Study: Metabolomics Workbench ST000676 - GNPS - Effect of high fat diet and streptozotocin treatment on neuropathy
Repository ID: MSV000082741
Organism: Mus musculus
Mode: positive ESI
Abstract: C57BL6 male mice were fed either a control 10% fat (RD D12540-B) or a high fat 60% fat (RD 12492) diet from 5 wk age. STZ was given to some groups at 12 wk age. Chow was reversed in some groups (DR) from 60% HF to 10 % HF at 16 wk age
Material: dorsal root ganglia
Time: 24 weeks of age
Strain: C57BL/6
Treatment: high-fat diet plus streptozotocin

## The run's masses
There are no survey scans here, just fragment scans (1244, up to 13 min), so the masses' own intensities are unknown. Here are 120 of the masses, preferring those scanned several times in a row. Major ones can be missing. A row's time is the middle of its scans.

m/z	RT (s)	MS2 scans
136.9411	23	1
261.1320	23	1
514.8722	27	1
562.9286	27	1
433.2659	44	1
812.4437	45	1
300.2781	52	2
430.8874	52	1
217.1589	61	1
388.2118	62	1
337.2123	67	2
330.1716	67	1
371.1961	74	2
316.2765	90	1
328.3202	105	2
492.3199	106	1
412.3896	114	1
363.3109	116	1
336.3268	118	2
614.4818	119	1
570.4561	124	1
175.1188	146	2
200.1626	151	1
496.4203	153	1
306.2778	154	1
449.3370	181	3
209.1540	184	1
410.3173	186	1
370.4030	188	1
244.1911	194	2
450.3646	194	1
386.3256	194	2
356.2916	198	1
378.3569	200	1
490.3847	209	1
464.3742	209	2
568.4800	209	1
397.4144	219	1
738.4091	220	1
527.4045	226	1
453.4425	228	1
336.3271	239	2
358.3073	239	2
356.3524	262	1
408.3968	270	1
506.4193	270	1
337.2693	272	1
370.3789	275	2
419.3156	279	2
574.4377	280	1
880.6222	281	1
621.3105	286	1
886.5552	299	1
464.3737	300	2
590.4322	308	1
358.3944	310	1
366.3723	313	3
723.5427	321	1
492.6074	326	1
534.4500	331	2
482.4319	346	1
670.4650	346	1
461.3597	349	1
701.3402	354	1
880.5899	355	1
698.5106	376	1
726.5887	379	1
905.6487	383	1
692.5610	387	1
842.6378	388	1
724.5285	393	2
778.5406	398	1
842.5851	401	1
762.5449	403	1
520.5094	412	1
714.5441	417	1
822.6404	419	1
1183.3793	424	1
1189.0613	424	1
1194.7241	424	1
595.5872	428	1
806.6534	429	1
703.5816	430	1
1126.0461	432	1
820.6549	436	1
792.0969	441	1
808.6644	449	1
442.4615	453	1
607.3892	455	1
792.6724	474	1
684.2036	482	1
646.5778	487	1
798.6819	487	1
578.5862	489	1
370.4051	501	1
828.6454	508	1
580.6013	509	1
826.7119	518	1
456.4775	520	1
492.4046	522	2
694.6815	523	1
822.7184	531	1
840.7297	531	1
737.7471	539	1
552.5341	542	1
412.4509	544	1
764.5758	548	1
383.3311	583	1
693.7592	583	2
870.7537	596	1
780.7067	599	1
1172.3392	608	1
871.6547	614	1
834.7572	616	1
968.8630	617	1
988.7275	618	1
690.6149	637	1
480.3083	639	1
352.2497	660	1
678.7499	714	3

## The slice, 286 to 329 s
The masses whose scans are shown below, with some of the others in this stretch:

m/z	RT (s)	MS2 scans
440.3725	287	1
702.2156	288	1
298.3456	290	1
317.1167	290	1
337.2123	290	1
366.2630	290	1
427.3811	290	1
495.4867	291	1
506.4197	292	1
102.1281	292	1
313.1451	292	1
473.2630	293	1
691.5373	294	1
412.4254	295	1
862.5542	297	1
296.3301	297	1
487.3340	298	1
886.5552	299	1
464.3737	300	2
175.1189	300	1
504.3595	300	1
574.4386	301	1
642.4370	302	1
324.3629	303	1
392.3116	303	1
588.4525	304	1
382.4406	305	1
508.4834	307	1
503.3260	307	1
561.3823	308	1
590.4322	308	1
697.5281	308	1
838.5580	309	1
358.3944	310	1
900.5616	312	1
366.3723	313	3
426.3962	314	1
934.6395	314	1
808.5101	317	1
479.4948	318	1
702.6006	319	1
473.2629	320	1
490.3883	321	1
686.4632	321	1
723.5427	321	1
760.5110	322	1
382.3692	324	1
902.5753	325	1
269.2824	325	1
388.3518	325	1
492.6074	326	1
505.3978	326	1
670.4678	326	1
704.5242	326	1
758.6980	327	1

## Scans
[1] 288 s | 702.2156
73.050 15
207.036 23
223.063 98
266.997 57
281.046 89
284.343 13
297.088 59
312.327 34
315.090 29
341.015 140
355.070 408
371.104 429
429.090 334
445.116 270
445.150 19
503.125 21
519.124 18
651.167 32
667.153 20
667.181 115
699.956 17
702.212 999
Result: Likely siloxane background ion. Estimated probability 0.95.

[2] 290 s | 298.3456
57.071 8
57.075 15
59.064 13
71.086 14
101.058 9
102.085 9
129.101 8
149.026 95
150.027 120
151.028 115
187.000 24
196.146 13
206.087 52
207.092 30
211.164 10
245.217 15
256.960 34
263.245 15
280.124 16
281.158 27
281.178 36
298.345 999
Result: Fragments with one fitting formula: 71.086 C5H11+, 57.071 C4H9+.

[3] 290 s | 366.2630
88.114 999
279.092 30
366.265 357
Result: Ion formula probably C21H36NO4+. This scan alone may not settle the call. Much of the strong signal is not assigned to this ion.

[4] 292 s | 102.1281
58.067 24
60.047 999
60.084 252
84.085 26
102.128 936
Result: Ion formula probably C6H16N+.

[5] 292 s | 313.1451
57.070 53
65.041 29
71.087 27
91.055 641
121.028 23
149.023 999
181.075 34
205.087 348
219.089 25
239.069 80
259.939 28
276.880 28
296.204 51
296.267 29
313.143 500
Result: [M+H]+ of C19H20O4; probably Benzyl butyl phthalate, CCCCOC(=O)c1ccccc1C(=O)OCc1ccccc1 or a near isomer. Estimated probability 0.72. Class: Benzene and substituted derivatives.

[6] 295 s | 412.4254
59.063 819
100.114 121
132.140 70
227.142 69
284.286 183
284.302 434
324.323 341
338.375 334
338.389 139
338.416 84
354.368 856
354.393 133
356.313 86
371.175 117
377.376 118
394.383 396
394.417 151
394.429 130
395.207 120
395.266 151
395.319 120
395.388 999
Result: No confident match or formula.

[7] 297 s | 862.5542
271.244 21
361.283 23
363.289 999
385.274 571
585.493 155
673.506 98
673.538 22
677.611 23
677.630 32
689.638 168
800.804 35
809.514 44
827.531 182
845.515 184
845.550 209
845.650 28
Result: Ion formula probably C48H81NO10P+.

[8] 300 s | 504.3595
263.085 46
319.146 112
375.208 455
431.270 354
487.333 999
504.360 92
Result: Mass differences fit NH3 to 487.333. Ion formula probably C30H51NO3P+. Another ion of the same compound would help confirm this. Estimated probability 0.80.

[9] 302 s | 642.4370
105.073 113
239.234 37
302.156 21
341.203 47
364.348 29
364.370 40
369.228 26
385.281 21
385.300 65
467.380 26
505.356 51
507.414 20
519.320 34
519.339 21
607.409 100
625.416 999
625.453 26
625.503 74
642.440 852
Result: Ion formula probably C37H61N3O4P+. This scan alone may not settle the call. Estimated probability 0.70.

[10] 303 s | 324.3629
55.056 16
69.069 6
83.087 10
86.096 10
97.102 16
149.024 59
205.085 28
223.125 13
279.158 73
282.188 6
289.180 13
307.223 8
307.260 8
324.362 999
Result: Ion formula probably C22H46N+. The call may need more than this one scan.

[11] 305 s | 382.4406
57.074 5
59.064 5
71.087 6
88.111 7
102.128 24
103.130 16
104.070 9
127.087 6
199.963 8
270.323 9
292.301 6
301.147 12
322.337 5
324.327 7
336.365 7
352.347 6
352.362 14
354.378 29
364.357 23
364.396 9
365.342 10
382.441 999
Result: Fragments with one fitting formula: 104.070 C4H10NO2+, 102.128 C6H16N+, 88.111 C5H14N+.

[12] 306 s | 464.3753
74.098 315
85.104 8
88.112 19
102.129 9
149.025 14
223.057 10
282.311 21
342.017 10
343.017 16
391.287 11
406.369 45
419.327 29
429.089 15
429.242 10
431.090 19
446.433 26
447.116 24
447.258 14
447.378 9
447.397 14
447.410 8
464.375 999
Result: Ion formula probably C28H50NO4+. This scan alone may not settle the call.

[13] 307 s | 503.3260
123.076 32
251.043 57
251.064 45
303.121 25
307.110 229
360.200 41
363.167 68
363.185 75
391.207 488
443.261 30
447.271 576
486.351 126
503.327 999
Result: Ion formula probably C30H48O4P+. This scan alone may not settle the call.

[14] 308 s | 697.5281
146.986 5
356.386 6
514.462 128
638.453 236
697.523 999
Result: Mass differences fit C3H9N to 638.453. Tentatively the lipid SM 32:1;O2 (C37H75N2O6P, [M+Na]+). This scan alone may not settle the call. Estimated probability 0.63.

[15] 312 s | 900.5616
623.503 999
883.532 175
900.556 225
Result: Likely formula C47H79O13P ([M+NH4]+, ion C47H83NO13P+). Estimated probability 0.90. Class: Glycerophospholipids.

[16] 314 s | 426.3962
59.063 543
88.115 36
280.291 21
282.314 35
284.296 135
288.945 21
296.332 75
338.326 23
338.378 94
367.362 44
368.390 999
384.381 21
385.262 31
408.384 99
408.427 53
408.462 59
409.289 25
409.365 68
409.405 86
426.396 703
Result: Ion formula probably C26H52NO3+. This scan alone may not settle the call. Estimated probability 0.82.

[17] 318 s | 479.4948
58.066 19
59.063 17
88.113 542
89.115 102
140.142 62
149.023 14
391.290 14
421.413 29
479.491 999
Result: Ion formula probably C31H63N2O+. Estimated probability 0.62.

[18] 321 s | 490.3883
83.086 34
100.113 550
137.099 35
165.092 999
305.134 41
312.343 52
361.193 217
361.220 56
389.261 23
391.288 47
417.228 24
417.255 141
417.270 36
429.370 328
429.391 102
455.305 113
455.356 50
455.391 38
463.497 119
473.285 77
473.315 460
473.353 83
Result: Ion formula probably C30H52NO4+. Estimated probability 0.84.

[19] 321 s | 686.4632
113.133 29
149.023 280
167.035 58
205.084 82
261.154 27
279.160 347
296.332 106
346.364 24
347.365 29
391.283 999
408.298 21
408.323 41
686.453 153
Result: Ion formula probably C40H64NO8+. Another ion of the same compound would help confirm this. Estimated probability 0.67.

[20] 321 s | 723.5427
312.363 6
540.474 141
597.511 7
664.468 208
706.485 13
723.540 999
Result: Mass differences fit C3H9N to 664.468. Assigned ions: 664.468 C36H68NNaO6P+, 540.474 C34H63NNaO2+. Likely formula C39H77N2O6P ([M+Na]+, ion C39H77N2NaO6P+). Estimated probability 0.82. Class: Sphingolipids.

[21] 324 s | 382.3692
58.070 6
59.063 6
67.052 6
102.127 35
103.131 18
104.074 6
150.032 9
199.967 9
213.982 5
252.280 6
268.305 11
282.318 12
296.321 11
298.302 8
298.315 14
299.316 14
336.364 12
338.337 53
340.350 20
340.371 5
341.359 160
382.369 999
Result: Ion formula probably C24H48NO2+. This scan alone may not settle the call.

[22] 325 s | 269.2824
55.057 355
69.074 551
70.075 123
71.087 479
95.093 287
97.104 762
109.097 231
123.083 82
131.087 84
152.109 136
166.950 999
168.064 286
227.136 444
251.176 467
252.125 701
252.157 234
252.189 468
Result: Ion formula probably C18H37O+. This scan alone may not settle the call.

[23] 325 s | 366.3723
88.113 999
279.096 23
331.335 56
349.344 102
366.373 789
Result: Composition C24H48NO+; not identified further. This scan alone may not settle the call.

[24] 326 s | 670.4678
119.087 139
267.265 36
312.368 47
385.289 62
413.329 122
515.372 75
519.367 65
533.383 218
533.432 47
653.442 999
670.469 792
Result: Mass differences fit NH3 to 653.442. Likely formula C40H60O7 ([M+NH4]+, ion C40H64NO7+). Estimated probability 0.79.

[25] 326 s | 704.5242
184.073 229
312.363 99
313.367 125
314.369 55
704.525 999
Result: Fragment formulas: 312.363 C21H46N+, 184.073 C5H15NO4P+. Likely the lipid PC 30:1 (C38H74NO8P, [M+H]+). Estimated probability 0.87.

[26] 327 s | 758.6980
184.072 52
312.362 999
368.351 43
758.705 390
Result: Formula candidates: C49H92NO4+, score 0.15.

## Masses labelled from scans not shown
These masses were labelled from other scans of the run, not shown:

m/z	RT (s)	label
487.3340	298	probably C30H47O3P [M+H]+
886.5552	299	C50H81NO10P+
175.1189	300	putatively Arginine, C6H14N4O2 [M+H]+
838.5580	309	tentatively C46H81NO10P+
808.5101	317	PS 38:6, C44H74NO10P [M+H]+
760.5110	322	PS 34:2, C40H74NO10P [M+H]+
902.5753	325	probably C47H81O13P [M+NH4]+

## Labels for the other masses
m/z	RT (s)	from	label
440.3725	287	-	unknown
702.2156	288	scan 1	probably a siloxane background ion
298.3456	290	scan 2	unknown
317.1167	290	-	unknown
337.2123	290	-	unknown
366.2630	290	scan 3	tentatively C21H36NO4+ (the spectrum may be mixed)
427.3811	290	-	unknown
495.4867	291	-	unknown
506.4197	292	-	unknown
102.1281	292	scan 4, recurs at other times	tentatively C6H16N+ (perhaps background, or a peak's tail)
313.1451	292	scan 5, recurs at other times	likely Benzyl butyl phthalate or an isomer, C19H20O4 [M+H]+, usually a lab contaminant (perhaps background, or a peak's tail)
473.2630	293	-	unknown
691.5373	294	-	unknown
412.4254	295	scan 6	unknown
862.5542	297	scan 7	tentatively C48H81NO10P+
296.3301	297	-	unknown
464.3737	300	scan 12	tentatively C28H50NO4+
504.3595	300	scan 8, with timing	probably [M+NH4]+ of the molecule that gives 487.3340 (C30H47O3P)
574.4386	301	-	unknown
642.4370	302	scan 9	tentatively C37H61N3O4P+
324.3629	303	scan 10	tentatively C22H46N+
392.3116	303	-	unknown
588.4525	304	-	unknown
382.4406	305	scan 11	unknown
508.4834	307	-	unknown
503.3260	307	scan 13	tentatively C30H48O4P+
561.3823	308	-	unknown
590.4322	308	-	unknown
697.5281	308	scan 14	tentatively SM 32:1;O2, C37H75N2O6P [M+Na]+
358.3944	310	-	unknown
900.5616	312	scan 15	probably C47H79O13P [M+NH4]+
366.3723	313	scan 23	probably C24H48NO+
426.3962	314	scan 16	tentatively C26H52NO3+
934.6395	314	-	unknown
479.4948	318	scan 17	tentatively C31H63N2O+
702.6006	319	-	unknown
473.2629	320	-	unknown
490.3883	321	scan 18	tentatively C30H52NO4+
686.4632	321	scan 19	tentatively C40H64NO8+
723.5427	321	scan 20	probably C39H77N2O6P [M+Na]+
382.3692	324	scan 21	tentatively C24H48NO2+
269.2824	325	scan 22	tentatively C18H37O+
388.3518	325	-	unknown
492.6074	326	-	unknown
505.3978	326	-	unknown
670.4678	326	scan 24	probably C40H60O7 [M+NH4]+
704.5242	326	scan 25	likely PC 30:1, C38H74NO8P [M+H]+
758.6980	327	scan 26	unknown

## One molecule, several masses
- At 298 s, 2 masses probably come from one molecule, C30H47O3P: 487.3340 [M+H]+ and 504.3595 [M+NH4]+.